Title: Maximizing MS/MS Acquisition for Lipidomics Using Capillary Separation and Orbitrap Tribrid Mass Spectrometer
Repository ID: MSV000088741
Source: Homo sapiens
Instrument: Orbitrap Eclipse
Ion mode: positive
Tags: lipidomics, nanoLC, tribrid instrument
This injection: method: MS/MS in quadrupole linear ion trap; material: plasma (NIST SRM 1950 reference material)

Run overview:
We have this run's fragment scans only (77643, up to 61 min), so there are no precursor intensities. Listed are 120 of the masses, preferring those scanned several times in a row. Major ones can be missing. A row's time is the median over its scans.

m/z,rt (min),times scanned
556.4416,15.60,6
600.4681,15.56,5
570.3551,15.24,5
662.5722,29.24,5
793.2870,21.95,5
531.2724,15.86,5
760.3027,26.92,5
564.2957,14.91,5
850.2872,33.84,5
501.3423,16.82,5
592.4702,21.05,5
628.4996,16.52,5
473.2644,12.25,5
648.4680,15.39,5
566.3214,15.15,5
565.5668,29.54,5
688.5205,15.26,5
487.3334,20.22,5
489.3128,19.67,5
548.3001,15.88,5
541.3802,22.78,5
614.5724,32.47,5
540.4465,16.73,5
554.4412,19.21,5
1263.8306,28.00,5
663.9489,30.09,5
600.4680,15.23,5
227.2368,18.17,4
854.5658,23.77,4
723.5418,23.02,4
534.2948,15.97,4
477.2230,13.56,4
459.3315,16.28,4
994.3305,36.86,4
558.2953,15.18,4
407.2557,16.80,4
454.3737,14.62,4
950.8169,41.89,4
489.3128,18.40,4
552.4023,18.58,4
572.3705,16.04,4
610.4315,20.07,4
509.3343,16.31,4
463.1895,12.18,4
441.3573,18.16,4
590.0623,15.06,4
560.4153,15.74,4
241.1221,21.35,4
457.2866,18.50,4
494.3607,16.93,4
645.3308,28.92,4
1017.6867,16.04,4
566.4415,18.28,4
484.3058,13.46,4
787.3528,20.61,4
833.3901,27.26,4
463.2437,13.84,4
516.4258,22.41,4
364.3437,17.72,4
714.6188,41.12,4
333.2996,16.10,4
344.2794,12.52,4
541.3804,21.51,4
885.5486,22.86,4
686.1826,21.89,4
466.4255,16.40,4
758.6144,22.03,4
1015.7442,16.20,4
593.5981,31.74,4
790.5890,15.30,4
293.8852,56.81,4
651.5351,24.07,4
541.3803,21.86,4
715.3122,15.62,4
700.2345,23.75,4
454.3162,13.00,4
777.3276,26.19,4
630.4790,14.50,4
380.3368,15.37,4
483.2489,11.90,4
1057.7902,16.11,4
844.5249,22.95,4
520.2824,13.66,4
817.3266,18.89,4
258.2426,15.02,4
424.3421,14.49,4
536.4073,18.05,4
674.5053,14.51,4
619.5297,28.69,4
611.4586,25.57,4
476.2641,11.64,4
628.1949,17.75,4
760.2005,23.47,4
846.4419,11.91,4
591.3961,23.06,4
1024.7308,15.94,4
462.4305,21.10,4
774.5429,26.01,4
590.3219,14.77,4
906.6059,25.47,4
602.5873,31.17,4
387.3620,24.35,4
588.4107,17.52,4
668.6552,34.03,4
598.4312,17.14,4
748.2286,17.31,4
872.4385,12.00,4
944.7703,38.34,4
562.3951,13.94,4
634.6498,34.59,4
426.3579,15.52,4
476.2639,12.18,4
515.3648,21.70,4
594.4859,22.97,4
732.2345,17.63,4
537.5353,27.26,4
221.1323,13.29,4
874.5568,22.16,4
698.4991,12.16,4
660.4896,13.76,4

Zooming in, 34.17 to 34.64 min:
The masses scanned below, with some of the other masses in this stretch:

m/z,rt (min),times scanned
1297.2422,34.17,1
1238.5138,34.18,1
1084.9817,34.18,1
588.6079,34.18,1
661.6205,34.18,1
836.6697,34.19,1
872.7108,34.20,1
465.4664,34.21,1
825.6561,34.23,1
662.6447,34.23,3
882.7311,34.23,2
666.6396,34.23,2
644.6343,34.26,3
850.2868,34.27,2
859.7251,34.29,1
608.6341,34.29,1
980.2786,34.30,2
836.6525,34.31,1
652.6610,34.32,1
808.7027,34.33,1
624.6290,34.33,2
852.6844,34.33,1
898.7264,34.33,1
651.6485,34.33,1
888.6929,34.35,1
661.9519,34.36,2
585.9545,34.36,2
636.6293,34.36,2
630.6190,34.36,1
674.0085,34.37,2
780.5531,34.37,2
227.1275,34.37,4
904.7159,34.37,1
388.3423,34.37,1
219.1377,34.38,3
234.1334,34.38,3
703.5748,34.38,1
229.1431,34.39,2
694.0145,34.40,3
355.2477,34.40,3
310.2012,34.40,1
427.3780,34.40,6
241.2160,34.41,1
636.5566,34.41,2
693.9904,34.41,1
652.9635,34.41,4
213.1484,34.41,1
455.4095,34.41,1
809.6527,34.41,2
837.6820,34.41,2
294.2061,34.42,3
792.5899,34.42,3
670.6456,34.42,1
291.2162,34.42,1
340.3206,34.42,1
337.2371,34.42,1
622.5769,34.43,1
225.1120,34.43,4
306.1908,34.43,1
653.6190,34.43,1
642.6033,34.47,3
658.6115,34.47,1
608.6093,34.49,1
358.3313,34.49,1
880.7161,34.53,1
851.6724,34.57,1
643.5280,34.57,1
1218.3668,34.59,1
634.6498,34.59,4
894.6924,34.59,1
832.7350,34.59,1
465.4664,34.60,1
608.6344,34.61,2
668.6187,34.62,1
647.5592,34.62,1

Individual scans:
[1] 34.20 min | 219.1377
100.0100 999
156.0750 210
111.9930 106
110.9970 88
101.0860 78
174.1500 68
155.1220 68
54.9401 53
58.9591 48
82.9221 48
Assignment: Ion formula probably C14H19O2+. This scan alone may not settle the call. Some main peaks are unassigned, so the spectrum may be mixed.

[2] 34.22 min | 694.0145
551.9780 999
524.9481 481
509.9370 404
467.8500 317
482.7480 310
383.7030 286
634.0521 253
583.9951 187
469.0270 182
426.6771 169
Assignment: Likely inorganic or metal-containing ion. Estimated probability 0.65.

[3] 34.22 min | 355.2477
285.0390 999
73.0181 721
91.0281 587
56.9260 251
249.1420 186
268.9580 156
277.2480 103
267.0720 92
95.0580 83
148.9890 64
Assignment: Ion formula probably C20H35O5+. This ion alone may not settle the call. Some main peaks are unassigned, so the spectrum may be mixed.

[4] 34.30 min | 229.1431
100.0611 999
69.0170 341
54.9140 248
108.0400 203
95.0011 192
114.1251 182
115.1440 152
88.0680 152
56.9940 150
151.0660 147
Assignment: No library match. No confident formula.

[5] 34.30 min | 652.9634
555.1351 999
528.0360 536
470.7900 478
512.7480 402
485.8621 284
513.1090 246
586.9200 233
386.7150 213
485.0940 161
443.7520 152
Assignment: Likely inorganic or metal-containing ion. This scan alone may not settle the call. Estimated probability 0.78.

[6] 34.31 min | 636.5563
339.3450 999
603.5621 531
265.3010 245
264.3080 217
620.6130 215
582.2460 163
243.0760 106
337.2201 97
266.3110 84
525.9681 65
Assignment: Ion formula probably C39H74NO5+. Some main peaks are unassigned, so the spectrum may be mixed.

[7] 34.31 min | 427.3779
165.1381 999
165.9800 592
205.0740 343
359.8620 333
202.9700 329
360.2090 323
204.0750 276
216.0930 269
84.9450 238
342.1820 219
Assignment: Ion formula C26H51O4+; adduct and structure open. This scan alone may not settle the call. Some main peaks are unassigned, so the spectrum may be mixed.

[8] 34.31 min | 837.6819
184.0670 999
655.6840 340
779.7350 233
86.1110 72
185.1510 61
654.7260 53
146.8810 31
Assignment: Ion formula C47H95N2NaO6P+; adduct and structure open. This scan alone may not settle the call.

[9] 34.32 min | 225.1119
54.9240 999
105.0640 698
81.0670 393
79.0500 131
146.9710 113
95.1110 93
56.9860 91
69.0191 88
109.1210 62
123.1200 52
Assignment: Ion formula C12H17O4+; adduct and structure open. This scan alone may not settle the call.

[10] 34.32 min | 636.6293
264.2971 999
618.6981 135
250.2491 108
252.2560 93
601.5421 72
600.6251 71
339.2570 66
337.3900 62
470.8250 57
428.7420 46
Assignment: Ion formula C41H82NO3+; adduct and structure open. This scan alone may not settle the call. Some main peaks are unassigned, so the spectrum may be mixed.

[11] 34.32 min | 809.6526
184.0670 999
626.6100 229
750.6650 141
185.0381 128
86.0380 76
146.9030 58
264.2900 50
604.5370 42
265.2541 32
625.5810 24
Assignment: Ion formula probably C47H90N2O6P+. Some main peaks are unassigned, so the spectrum may be mixed.

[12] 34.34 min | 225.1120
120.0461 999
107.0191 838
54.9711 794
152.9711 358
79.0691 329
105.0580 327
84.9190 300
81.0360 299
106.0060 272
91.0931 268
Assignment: Ion formula C12H17O4+; adduct and structure open. This scan alone may not settle the call. Some main peaks are unassigned, so the spectrum may be mixed.

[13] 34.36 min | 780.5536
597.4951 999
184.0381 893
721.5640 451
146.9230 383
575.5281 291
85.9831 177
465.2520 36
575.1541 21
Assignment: A weak lead: PC 34:2, C42H80NO8P, [M+Na]+. This ion alone may not settle the call. Estimated probability 0.58.
Peaks: 184.0381 = C11H6NO2+; 597.4951 = C34H71NaO4P+

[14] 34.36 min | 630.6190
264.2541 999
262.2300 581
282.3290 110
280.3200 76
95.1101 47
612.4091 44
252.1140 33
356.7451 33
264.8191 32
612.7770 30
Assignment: Ion formula probably C42H80NO2+. This scan alone may not settle the call.

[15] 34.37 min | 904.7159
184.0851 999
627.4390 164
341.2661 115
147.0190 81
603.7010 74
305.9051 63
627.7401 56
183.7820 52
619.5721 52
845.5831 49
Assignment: A weak lead: PC O-44:3, C52H100NO7P, [M+Na]+. This ion alone may not settle the call. Estimated probability 0.57.
Peaks: 341.2661 = C18H38NaO4+; 627.4390 = C35H64O7P+

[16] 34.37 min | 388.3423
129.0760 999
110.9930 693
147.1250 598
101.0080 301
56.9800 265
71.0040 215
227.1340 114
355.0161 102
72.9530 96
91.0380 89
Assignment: Ion formula probably C22H46NO4+. Some main peaks are unassigned, so the spectrum may be mixed.

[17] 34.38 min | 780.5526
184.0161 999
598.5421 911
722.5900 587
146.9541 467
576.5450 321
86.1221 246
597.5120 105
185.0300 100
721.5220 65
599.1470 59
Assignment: A weak lead: PC 34:2, C42H80NO8P, [M+Na]+. This ion alone may not settle the call. Estimated probability 0.61.

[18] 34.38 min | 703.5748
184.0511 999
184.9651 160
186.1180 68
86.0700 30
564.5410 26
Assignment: Ion formula C39H80N2O6P+; adduct and structure open. Estimated probability 0.98.

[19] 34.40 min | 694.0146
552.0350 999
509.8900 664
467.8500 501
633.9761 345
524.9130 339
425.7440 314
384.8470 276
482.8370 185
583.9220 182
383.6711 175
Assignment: Likely inorganic or metal-containing ion. Estimated probability 0.65.

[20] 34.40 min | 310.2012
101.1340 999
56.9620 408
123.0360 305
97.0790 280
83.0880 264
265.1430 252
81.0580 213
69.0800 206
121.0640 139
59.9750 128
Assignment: Ion formula probably C17H28NO4+. Some main peaks are unassigned, so the spectrum may be mixed.

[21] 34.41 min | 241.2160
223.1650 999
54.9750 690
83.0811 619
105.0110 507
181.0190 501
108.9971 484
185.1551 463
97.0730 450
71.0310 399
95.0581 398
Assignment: Ion formula probably C15H29O2+. Some main peaks are unassigned, so the spectrum may be mixed.

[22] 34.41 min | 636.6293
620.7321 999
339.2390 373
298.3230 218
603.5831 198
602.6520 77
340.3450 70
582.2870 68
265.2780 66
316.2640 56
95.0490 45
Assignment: Ion formula probably C41H82NO3+. This scan alone may not settle the call. Some main peaks are unassigned, so the spectrum may be mixed.

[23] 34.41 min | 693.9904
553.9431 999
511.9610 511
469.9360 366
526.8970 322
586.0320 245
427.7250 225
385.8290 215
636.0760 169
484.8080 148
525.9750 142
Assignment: Likely inorganic or metal-containing ion. Estimated probability 0.65.

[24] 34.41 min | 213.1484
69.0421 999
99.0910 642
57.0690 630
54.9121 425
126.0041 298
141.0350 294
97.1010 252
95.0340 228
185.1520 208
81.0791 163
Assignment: Ion formula probably C12H21O3+. Some main peaks are unassigned, so the spectrum may be mixed.

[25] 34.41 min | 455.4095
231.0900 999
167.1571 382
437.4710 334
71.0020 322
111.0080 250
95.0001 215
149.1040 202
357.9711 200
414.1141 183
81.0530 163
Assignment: Ion formula probably C28H55O4+. This scan alone may not settle the call. Some main peaks are unassigned, so the spectrum may be mixed.

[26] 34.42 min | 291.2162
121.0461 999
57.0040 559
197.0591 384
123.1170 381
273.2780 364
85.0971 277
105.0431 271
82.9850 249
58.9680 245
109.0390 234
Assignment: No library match. No confident formula.

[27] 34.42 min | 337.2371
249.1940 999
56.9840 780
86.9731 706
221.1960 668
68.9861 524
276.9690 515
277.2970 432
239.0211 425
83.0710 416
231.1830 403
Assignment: Ion formula probably C20H33O4+. Some main peaks are unassigned, so the spectrum may be mixed.

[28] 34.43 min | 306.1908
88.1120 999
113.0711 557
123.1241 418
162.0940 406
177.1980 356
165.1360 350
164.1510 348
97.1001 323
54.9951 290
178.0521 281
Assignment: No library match. No confident formula.

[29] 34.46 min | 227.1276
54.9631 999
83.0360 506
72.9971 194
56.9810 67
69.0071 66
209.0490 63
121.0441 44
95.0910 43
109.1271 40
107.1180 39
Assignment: Ion formula C12H19O4+; adduct and structure open. This scan alone may not settle the call. Some main peaks are unassigned, so the spectrum may be mixed.

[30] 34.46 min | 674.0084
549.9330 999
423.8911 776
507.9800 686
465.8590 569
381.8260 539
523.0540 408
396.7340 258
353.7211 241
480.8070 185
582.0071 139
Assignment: Likely inorganic or metal-containing ion. Estimated probability 0.65.

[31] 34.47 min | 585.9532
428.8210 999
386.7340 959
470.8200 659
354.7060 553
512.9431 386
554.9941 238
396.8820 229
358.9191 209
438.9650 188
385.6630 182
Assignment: Likely inorganic or metal-containing ion. Estimated probability 0.65.

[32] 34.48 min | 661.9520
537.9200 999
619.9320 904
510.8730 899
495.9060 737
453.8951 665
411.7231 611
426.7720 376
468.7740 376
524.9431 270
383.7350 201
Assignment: Likely inorganic or metal-containing ion. Estimated probability 0.65.

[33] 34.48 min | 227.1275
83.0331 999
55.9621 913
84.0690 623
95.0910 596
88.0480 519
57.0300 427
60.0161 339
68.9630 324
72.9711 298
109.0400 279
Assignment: Ion formula C12H19O4+; adduct and structure open. This scan alone may not settle the call. Some main peaks are unassigned, so the spectrum may be mixed.

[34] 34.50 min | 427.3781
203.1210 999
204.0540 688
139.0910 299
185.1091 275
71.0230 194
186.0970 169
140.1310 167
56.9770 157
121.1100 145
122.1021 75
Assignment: Ion formula C26H51O4+; adduct and structure open. This scan alone may not settle the call. Some main peaks are unassigned, so the spectrum may be mixed.

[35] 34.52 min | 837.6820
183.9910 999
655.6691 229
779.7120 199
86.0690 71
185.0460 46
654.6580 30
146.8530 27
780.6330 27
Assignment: Likely the lipid SM 42:1;O2 (C47H95N2O6P, [M+Na]+). This ion alone may not settle the call. Estimated probability 0.79.

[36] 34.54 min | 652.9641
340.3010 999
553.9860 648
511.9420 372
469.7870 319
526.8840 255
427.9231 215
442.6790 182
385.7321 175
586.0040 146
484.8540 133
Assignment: Likely inorganic or metal-containing ion. Estimated probability 0.65.

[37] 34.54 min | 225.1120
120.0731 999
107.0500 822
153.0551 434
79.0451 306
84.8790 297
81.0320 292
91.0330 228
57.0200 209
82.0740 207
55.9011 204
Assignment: Ion formula C12H17O4+; adduct and structure open. This scan alone may not settle the call. Some main peaks are unassigned, so the spectrum may be mixed.

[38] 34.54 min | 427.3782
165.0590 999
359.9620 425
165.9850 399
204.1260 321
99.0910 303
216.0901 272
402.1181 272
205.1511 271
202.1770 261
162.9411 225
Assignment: Ion formula C26H51O4+; adduct and structure open. This scan alone may not settle the call. Some main peaks are unassigned, so the spectrum may be mixed.

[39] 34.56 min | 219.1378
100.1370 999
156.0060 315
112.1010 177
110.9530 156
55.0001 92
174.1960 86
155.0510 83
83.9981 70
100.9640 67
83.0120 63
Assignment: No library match. No confident formula.

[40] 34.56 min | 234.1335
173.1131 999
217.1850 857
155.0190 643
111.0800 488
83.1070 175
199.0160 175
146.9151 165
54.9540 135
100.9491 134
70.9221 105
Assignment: Ion formula probably C10H20NO5+. Some main peaks are unassigned, so the spectrum may be mixed.

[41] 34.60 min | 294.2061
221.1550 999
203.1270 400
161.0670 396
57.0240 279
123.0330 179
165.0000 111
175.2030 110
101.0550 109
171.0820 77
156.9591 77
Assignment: Ion formula probably C17H28NO3+. Some main peaks are unassigned, so the spectrum may be mixed.

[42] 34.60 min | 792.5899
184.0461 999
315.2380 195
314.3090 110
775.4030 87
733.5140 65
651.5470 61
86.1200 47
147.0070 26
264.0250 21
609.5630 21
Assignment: Ion formula C46H83NO7P+; adduct and structure open. This scan alone may not settle the call.

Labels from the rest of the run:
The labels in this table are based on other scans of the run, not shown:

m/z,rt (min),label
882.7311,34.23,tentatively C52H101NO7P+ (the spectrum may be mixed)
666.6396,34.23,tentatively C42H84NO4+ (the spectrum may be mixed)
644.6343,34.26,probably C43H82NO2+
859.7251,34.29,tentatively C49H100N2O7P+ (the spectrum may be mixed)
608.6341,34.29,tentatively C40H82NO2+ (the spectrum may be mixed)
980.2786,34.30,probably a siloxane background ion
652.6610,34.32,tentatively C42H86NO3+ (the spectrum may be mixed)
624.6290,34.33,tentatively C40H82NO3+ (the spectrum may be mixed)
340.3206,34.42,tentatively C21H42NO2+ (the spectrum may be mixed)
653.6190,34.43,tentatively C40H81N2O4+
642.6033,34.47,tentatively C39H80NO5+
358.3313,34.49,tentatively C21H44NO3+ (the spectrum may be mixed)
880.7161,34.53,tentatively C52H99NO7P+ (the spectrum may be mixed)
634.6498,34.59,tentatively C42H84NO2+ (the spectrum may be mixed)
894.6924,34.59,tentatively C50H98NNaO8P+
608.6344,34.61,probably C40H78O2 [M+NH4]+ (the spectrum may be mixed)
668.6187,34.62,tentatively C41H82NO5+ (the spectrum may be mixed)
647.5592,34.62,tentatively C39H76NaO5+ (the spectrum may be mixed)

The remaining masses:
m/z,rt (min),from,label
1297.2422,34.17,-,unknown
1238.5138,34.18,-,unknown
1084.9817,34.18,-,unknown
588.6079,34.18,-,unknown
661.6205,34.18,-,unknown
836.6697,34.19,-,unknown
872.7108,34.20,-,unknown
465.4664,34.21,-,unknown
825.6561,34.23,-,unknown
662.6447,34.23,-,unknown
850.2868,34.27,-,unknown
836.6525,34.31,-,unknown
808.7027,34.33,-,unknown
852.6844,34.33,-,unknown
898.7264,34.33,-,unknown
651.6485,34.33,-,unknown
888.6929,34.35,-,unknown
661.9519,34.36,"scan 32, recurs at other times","probably an inorganic or metal-containing ion (perhaps background, or a peak's tail)"
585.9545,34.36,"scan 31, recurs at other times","probably an inorganic or metal-containing ion (perhaps background, or a peak's tail)"
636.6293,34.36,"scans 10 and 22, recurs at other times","probably C41H82NO3+ (the spectrum may be mixed) (perhaps background, or a peak's tail)"
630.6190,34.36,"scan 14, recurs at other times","tentatively C42H80NO2+ (perhaps background, or a peak's tail)"
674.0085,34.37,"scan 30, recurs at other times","probably an inorganic or metal-containing ion (perhaps background, or a peak's tail)"
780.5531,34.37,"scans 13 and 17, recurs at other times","tentatively PC 34:2, C42H80NO8P [M+Na]+ (perhaps background, or a peak's tail)"
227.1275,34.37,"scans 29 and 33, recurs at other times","probably C12H19O4+ (the spectrum may be mixed) (perhaps background, or a peak's tail)"
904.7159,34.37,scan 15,"tentatively PC O-44:3, C52H100NO7P [M+Na]+"
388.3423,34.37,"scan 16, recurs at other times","tentatively C22H46NO4+ (the spectrum may be mixed) (perhaps background, or a peak's tail)"
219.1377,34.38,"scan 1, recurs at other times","tentatively C14H19O2+ (the spectrum may be mixed) (perhaps background, or a peak's tail)"
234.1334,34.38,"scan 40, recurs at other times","tentatively C10H20NO5+ (the spectrum may be mixed) (perhaps background, or a peak's tail)"
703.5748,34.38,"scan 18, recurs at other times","C39H80N2O6P+ (perhaps background, or a peak's tail)"
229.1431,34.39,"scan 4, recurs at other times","unknown (perhaps background, or a peak's tail)"
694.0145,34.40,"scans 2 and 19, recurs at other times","probably an inorganic or metal-containing ion (perhaps background, or a peak's tail)"
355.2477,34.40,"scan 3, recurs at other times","tentatively C20H35O5+ (the spectrum may be mixed) (perhaps background, or a peak's tail)"
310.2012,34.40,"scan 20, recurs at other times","tentatively C17H28NO4+ (the spectrum may be mixed) (perhaps background, or a peak's tail)"
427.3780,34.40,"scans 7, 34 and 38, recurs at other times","probably C26H51O4+ (the spectrum may be mixed) (perhaps background, or a peak's tail)"
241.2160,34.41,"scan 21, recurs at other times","tentatively C15H29O2+ (the spectrum may be mixed) (perhaps background, or a peak's tail)"
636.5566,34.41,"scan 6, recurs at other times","tentatively C39H74NO5+ (the spectrum may be mixed) (perhaps background, or a peak's tail)"
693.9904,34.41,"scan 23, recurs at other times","probably an inorganic or metal-containing ion (perhaps background, or a peak's tail)"
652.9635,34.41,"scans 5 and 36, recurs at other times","probably an inorganic or metal-containing ion (perhaps background, or a peak's tail)"
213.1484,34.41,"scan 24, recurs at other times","tentatively C12H21O3+ (the spectrum may be mixed) (perhaps background, or a peak's tail)"
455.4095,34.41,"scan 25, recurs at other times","tentatively C28H55O4+ (the spectrum may be mixed) (perhaps background, or a peak's tail)"
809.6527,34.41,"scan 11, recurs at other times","tentatively C47H90N2O6P+ (the spectrum may be mixed) (perhaps background, or a peak's tail)"
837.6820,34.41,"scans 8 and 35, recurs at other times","likely SM 42:1;O2, C47H95N2O6P [M+Na]+ (perhaps background, or a peak's tail)"
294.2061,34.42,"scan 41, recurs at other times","tentatively C17H28NO3+ (the spectrum may be mixed) (perhaps background, or a peak's tail)"
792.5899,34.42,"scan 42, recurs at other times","probably C46H83NO7P+ (perhaps background, or a peak's tail)"
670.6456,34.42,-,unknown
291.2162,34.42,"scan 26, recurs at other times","unknown (perhaps background, or a peak's tail)"
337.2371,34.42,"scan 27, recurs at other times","tentatively C20H33O4+ (the spectrum may be mixed) (perhaps background, or a peak's tail)"
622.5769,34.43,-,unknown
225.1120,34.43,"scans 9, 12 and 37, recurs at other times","probably C12H17O4+ (perhaps background, or a peak's tail)"
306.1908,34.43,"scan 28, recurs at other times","unknown (perhaps background, or a peak's tail)"
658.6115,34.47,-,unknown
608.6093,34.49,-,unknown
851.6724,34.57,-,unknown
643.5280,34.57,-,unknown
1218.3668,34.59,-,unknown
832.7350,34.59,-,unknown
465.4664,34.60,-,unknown